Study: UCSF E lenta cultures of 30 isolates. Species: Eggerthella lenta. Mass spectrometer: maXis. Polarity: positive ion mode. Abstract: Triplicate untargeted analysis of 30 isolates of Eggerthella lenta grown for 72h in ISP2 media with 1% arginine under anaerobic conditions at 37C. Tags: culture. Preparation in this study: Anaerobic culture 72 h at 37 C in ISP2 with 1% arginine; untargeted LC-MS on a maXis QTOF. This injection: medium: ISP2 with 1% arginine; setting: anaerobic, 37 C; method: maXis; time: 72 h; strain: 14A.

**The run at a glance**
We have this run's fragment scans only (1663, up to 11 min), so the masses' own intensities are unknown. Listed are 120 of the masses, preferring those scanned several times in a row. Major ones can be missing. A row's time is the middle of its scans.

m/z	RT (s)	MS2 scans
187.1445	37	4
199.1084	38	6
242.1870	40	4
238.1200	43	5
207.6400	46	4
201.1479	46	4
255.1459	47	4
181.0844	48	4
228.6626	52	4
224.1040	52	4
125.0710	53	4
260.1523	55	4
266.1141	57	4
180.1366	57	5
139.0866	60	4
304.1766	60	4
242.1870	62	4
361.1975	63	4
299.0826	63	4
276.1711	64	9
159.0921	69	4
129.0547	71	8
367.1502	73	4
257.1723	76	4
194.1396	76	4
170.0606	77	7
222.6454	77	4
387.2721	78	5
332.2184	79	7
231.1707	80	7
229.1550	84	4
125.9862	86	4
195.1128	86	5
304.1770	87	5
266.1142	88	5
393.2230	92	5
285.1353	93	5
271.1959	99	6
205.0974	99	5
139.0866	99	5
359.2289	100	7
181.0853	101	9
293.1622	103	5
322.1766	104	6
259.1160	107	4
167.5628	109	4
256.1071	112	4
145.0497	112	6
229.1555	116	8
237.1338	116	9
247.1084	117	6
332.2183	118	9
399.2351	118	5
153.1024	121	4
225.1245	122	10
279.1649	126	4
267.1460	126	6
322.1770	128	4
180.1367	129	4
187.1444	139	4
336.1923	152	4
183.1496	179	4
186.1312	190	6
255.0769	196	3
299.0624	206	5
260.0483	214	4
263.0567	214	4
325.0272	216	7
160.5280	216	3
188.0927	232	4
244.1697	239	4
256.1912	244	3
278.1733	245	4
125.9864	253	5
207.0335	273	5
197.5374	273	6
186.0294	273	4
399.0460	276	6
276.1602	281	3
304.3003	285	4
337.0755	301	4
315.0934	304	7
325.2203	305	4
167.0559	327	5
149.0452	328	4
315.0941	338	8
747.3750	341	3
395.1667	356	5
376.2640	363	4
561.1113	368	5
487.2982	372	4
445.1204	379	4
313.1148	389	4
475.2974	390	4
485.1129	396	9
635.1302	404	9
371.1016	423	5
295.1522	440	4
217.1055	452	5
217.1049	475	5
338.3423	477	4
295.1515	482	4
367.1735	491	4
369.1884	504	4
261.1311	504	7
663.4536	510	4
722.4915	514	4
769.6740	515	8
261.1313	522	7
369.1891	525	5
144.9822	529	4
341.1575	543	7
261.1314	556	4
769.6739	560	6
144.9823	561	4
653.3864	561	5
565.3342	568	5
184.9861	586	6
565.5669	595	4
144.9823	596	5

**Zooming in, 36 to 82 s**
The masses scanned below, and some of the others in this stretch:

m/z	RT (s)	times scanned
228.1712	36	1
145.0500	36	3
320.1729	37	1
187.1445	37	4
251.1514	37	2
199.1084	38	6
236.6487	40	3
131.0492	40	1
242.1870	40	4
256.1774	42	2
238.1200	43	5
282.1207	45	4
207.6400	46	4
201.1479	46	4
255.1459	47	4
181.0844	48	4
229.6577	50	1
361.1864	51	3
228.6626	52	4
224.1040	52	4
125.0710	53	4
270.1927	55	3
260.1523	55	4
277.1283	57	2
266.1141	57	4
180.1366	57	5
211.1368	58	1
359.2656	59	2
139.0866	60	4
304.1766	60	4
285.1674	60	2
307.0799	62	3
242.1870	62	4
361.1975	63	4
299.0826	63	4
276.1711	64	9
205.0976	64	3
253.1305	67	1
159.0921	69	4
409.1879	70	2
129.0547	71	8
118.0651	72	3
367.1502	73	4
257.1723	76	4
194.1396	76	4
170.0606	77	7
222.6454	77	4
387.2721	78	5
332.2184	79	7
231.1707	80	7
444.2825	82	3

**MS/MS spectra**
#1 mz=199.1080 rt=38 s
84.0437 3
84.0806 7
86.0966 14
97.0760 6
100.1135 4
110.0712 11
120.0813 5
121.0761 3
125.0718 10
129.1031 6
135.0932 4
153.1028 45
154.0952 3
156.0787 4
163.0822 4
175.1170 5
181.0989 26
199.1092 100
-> Ion formula C9H15N2O3+; adduct and structure open. (p = 0.99).
Peak assignments: 84.0437 C4H6NO+ | 84.0806 C5H10N+ | 86.0966 C5H12N+ | 97.0760 C5H9N2+ | 120.0813 C8H10N+ | 121.0761 C7H9N2+ | 125.0718 C6H9N2O+ | 129.1031 C6H13N2O+ | 153.1028 C8H13N2O+ | 199.1092 C9H15N2O3+ (precursor)

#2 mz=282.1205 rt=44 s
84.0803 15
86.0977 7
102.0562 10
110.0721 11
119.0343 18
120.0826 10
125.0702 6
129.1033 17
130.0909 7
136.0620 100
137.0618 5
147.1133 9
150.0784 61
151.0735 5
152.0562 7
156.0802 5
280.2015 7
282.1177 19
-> Ion formula C11H16N5O4+; adduct and structure open. (p = 0.99).
Peak assignments: 84.0803 C5H10N+ | 110.0721 C5H8N3+ | 119.0343 C4H7O4+ | 129.1033 C6H13N2O+ | 136.0620 C5H6N5+ | 150.0784 C6H8N5+ | 152.0562 C5H6N5O+ | 282.1177 C11H16N5O4+ (precursor)

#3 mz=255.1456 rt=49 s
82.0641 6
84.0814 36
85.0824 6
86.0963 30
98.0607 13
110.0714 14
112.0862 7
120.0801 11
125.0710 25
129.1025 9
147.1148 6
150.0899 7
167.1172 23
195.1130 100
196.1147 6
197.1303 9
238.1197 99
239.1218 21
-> Tentative composition C11H19N4O3+. (p = 0.58).
Peak assignments: 84.0814 C5H10N+ | 86.0963 C5H12N+ | 98.0607 C5H8NO+ | 110.0714 C5H8N3+ | 112.0862 C5H10N3+ | 120.0801 C8H10N+ | 125.0710 C6H9N2O+ | 129.1025 C6H13N2O+ | 167.1172 C9H15N2O+ | 195.1130 C10H15N2O2+ | 238.1197 C11H16N3O3+

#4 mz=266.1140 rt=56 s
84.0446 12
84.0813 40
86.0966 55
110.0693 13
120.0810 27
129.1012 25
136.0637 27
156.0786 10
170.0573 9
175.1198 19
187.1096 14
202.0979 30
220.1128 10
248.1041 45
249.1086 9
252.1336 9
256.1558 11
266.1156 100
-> Tentative composition C12H16N3O4+. (p = 0.60).
Peak assignments: 84.0446 C4H6NO+ | 84.0813 C5H10N+ | 86.0966 C5H12N+ | 120.0810 C8H10N+ | 136.0637 C7H8N2O+• | 170.0573 C6H8N3O3+ | 187.1096 C11H13N3+• | 202.0979 C11H12N3O+ | 248.1041 C12H14N3O3+ | 266.1156 C12H16N3O4+ (precursor)
Structure candidates for C12H15N3O4 [M+H]+, most likely first: O=C(O)C(Cc1cnc[nH]1)NCc1ccc(CO)o1, p=0.19 | not listed, p=0.81

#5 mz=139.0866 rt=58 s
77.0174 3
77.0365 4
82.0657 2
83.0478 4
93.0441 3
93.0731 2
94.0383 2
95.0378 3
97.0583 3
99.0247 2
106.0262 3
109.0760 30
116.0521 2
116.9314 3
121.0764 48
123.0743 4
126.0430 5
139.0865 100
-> Ion C7H11N2O+, likely [M+H]+ of C7H10N2O; structure open. (p = 0.98).
Peak assignments: 82.0657 C5H8N+ | 93.0441 C5H5N2+ | 109.0760 C6H9N2+ | 121.0764 C7H9N2+ | 139.0865 C7H11N2O+ (precursor)
Structure candidates for C7H10N2O [M+H]+, most likely first: 4,4a,5,8-tetrahydro-2H-pyrido[2,3-d][1,3]oxazine, C1=CNC2=NCOCC2C1, p=0.14 | 2-(3-methylpyrazin-2-yl)ethanol, Cc1nccnc1CCO, p=0.05 | (5-cyclopropyl-1H-imidazol-2-yl)methanol, OCc1ncc(C2CC2)[nH]1, p=0.04 | not listed, p=0.77

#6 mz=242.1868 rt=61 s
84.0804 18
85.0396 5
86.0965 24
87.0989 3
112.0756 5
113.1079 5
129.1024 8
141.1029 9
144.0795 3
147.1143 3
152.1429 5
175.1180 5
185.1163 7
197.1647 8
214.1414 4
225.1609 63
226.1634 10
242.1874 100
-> Ion C12H24N3O2+, likely [M+H]+ of C12H23N3O2; structure open. (p = 0.85).
Peak assignments: 84.0804 C5H10N+ | 85.0396 C3H5N2O+ | 86.0965 C5H12N+ | 112.0756 C6H10NO+ | 113.1079 C6H13N2+ | 129.1024 C6H13N2O+ | 141.1029 C7H13N2O+ | 152.1429 C10H18N+ | 197.1647 C11H21N2O+ | 225.1609 C12H21N2O2+ | 242.1874 C12H24N3O2+ (precursor)
Structure candidates for C12H23N3O2 [M+H]+, most likely first: 3-(4-aminobutyl)-6-(2-methylpropyl)piperazine-2,5-dione, CC(C)CC1NC(=O)C(CCCCN)NC1=O, p=0.11 | 3-(4-aminobutyl)-6-[(2S)-butan-2-yl]piperazine-2,5-dione, CCC(C)C1NC(=O)C(CCCCN)NC1=O (in silico), p=0.03 | not listed, p=0.86

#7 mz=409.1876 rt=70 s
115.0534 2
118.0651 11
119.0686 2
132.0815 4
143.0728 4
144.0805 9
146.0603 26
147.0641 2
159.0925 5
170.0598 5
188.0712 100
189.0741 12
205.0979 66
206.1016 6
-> Ion formula C22H25N4O4+; adduct and structure open. (p = 0.99). Likely class: Indoles and derivatives.
Peak assignments: 118.0651 C8H8N+ | 132.0815 C9H10N+ | 144.0805 C10H10N+ | 146.0603 C9H8NO+ | 159.0925 C10H11N2+ | 170.0598 C11H8NO+ | 188.0712 C11H10NO2+ | 205.0979 C11H13N2O2+

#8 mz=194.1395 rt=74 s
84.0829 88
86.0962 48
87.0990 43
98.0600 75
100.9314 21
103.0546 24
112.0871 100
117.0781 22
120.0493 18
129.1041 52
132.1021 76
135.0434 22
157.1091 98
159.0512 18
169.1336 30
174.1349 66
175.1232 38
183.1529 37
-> Tentative composition C8H20NO4+. A better scan would help confirm this.

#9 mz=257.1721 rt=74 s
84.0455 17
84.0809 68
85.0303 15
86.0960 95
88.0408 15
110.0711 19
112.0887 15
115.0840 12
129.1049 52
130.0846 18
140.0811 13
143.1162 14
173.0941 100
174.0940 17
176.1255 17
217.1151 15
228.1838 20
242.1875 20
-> Small ions: 110.0711 C5H8N3+, 86.0960 C5H12N+, 84.0809 C5H10N+. Often a marker: 110.0711 (histidine immonium), 86.0960 (leucine or isoleucine immonium), 84.0809 (lysine or pipecolate immonium); isomers are possible. Formula: undetermined. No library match.

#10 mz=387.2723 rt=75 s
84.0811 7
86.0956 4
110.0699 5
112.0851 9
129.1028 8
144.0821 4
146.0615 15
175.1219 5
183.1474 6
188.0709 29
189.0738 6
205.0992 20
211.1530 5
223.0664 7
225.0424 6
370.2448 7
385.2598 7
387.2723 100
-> Ion formula C17H35N6O4+; adduct and structure open. A better scan would help confirm this.

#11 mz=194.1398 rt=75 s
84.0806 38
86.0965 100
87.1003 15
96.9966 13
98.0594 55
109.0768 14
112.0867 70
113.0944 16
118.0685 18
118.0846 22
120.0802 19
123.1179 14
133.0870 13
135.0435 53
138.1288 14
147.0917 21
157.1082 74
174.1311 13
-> Tentative composition C8H20NO4+. A better scan would help confirm this.

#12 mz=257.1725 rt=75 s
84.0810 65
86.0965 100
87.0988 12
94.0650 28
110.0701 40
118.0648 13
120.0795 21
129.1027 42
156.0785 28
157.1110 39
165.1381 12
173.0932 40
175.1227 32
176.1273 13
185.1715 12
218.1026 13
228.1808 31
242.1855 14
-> Small ions: 118.0648 C8H8N+, 94.0650 C6H8N+, 86.0965 C5H12N+, 84.0810 C5H10N+. Often a marker: 86.0965 (leucine or isoleucine immonium), 84.0810 (lysine or pipecolate immonium); isomers are possible. Formula: undetermined. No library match.

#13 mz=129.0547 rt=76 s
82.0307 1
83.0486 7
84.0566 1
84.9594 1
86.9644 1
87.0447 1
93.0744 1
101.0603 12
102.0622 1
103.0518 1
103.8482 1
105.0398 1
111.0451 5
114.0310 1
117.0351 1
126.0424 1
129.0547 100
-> Ion C6H9O3+, likely [M+H]+ of C6H8O3; structure open. (p = 0.87).
Peak assignments: 83.0486 C5H7O+ | 87.0447 C4H7O2+ | 101.0603 C5H9O2+ | 111.0451 C6H7O2+ | 129.0547 C6H9O3+ (precursor)

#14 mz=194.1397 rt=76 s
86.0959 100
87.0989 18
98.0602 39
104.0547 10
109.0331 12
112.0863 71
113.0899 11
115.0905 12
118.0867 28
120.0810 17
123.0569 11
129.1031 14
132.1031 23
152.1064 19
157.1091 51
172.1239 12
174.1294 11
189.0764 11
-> Tentative composition C8H20NO4+. A better scan would help confirm this. (p = 0.82).
Peak assignments: 86.0959 C5H12N+ | 98.0602 C5H8NO+ | 118.0867 C5H12NO2+ | 132.1031 C6H14NO2+

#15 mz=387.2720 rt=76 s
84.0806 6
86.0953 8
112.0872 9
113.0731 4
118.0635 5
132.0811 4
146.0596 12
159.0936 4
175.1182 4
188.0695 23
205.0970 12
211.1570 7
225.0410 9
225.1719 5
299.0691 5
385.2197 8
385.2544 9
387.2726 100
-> Ion C17H35N6O4+, likely [M+H]+ of C17H34N6O4; structure open. (p = 0.89).
Peak assignments: 84.0806 C5H10N+ | 112.0872 C5H10N3+ | 132.0811 C9H10N+ | 146.0596 C9H8NO+ | 175.1182 C6H15N4O2+ | 188.0695 C9H8N4O+• | 205.0970 C11H13N2O2+ | 225.1719 C11H21N4O+ | 387.2726 C17H35N6O4+ (precursor)

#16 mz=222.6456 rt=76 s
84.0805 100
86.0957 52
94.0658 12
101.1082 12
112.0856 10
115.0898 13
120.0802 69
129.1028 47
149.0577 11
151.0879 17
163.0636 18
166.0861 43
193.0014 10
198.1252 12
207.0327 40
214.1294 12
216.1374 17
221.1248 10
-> Formula: undetermined. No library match.

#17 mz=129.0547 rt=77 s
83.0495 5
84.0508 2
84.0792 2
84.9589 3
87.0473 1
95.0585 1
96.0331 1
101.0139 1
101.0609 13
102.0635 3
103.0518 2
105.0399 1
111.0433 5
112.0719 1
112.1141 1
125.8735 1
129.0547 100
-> Precursor loses H2O to 111.0433, CO to 101.0609, CH2O2 to 83.0495. Small ions: 101.0609 C5H9O2+. Formula: undetermined. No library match.

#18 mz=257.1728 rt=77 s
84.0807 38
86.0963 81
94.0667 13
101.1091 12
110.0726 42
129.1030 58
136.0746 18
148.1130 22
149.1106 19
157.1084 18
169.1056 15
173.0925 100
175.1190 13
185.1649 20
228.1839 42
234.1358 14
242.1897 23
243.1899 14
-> Small ions: 157.1084 C6H13N4O+, 148.1130 C10H14N+, 86.0963 C5H12N+, 84.0807 C5H10N+. Often a marker: 86.0963 (leucine or isoleucine immonium), 84.0807 (lysine or pipecolate immonium); isomers are possible. Formula: undetermined. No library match.

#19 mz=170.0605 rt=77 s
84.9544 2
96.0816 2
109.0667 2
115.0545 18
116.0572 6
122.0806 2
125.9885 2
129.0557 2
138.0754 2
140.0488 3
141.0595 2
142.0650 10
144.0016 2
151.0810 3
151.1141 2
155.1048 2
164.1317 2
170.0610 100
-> Ion C11H8NO+, likely [M+H]+ of C11H7NO; structure open. (p = 0.90).
Peak assignments: 115.0545 C9H7+ | 140.0488 C10H6N+ | 142.0650 C10H8N+ | 170.0610 C11H8NO+ (precursor)

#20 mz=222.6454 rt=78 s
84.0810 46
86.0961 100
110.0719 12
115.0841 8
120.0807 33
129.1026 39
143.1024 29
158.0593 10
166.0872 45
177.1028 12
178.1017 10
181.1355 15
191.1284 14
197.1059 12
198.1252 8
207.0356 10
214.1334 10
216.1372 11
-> Formula: undetermined. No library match.

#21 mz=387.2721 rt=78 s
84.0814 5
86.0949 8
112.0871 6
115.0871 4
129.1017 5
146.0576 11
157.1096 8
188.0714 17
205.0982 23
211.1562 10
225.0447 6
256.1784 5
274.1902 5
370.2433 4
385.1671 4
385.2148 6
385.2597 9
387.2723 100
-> Ion C17H35N6O4+, likely [M+H]+ of C17H34N6O4; structure open. (p = 0.90). Likely class: Polypeptides.
Peak assignments: 84.0814 C5H10N+ | 112.0871 C5H10N3+ | 115.0871 C5H11N2O+ | 129.1017 C6H13N2O+ | 188.0714 C11H10NO2+ | 205.0982 C11H13N2O2+ | 211.1562 C10H19N4O+ | 370.2433 C17H32N5O4+ | 387.2723 C17H35N6O4+ (precursor)

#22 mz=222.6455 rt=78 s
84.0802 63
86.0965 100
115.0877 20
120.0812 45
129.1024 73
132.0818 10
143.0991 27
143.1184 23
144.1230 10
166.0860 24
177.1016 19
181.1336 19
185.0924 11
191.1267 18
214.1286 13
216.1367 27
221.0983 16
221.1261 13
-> Formula: undetermined. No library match.

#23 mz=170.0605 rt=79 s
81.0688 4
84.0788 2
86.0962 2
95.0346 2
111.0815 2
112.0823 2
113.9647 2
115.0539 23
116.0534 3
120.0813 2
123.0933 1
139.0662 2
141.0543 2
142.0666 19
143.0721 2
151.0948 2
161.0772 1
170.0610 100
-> Ion formula C11H8NO+; adduct and structure open.

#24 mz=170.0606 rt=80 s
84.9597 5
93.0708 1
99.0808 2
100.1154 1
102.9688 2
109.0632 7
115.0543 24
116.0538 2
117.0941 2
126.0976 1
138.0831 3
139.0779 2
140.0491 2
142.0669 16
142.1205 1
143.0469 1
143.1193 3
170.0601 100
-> Ion formula C11H8NO+; adduct and structure open.

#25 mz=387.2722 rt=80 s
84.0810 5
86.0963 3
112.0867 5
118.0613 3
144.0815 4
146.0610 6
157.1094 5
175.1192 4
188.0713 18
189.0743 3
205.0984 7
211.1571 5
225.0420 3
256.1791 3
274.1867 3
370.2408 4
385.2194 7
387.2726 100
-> Ion C17H35N6O4+, likely [M+H]+ of C17H34N6O4; structure open. (p = 0.90). Likely class: Polypeptides.
Peak assignments: 84.0810 C5H10N+ | 86.0963 C5H12N+ | 112.0867 C5H10N3+ | 118.0613 C3H8N3O2+ | 144.0815 C10H10N+ | 146.0610 C9H8NO+ | 157.1094 C6H13N4O+ | 175.1192 C6H15N4O2+ | 188.0713 C11H10NO2+ | 205.0984 C11H13N2O2+ | 274.1867 C11H24N5O3+ | 387.2726 C17H35N6O4+ (precursor)

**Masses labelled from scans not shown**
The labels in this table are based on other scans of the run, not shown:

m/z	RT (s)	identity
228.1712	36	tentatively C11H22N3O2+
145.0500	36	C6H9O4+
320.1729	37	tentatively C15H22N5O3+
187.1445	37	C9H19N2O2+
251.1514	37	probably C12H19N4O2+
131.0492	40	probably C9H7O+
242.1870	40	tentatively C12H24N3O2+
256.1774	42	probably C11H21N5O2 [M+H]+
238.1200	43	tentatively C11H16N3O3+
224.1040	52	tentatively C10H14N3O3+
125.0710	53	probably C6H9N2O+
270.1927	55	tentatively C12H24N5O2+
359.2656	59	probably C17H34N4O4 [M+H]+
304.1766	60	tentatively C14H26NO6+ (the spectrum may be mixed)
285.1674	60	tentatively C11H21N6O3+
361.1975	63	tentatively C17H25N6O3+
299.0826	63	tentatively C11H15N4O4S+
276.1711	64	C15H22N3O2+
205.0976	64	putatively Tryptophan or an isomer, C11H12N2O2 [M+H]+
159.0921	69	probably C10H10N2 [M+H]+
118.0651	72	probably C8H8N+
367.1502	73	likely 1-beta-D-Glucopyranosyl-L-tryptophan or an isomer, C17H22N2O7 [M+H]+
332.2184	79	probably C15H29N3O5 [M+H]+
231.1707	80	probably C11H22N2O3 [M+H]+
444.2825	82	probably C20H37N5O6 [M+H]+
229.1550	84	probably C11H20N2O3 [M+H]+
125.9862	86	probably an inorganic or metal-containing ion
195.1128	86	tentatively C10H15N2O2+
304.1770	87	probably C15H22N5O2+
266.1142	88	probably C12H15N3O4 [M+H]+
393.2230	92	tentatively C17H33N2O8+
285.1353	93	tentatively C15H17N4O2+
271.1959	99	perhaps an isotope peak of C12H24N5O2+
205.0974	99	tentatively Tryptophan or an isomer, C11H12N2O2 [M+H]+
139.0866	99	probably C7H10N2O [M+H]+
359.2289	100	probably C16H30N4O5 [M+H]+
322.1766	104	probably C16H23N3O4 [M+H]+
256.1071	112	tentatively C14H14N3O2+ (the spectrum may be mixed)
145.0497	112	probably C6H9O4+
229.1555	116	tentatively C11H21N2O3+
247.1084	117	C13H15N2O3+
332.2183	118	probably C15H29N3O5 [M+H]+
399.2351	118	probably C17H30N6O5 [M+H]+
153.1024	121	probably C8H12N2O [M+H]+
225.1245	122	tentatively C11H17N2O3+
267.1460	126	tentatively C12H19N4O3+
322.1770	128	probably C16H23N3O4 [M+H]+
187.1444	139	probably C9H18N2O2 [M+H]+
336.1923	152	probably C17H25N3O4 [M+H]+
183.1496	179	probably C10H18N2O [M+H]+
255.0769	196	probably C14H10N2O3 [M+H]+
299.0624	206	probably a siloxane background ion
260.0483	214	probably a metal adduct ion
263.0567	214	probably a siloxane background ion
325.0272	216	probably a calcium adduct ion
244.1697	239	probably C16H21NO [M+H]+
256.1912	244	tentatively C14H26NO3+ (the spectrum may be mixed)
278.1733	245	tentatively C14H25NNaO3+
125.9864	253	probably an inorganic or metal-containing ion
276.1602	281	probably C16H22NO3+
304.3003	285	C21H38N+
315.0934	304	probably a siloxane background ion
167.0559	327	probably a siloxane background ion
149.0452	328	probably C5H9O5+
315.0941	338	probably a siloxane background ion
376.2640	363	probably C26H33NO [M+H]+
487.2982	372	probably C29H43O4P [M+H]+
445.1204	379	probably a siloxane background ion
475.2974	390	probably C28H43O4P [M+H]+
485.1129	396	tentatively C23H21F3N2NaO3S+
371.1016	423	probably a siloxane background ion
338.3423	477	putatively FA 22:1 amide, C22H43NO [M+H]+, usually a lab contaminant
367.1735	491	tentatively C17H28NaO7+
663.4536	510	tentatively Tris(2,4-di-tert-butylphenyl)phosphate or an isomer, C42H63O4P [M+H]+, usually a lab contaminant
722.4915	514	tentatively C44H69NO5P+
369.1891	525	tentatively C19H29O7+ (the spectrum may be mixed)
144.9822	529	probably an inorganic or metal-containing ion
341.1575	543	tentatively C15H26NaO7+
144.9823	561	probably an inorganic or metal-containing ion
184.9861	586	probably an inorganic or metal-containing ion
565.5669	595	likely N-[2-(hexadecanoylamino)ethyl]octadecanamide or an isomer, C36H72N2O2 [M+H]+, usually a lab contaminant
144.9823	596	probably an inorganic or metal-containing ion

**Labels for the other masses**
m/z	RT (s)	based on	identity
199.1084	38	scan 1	C9H15N2O3+
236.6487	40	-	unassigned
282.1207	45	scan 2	C11H16N5O4+
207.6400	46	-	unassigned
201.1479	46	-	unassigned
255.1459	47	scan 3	tentatively C11H19N4O3+
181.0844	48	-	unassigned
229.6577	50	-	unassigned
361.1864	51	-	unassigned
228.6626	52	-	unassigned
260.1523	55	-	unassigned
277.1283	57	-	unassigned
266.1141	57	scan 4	tentatively C12H16N3O4+
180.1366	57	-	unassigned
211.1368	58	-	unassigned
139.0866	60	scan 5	probably C7H10N2O [M+H]+
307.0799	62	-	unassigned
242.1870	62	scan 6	probably C12H23N3O2 [M+H]+
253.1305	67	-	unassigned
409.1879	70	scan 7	C22H25N4O4+
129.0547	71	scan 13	probably C6H8O3 [M+H]+
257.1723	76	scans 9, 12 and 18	unassigned
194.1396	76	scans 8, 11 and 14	tentatively C8H20NO4+
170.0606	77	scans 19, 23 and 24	probably C11H7NO [M+H]+
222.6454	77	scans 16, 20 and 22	unassigned
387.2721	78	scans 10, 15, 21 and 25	probably C17H34N6O4 [M+H]+
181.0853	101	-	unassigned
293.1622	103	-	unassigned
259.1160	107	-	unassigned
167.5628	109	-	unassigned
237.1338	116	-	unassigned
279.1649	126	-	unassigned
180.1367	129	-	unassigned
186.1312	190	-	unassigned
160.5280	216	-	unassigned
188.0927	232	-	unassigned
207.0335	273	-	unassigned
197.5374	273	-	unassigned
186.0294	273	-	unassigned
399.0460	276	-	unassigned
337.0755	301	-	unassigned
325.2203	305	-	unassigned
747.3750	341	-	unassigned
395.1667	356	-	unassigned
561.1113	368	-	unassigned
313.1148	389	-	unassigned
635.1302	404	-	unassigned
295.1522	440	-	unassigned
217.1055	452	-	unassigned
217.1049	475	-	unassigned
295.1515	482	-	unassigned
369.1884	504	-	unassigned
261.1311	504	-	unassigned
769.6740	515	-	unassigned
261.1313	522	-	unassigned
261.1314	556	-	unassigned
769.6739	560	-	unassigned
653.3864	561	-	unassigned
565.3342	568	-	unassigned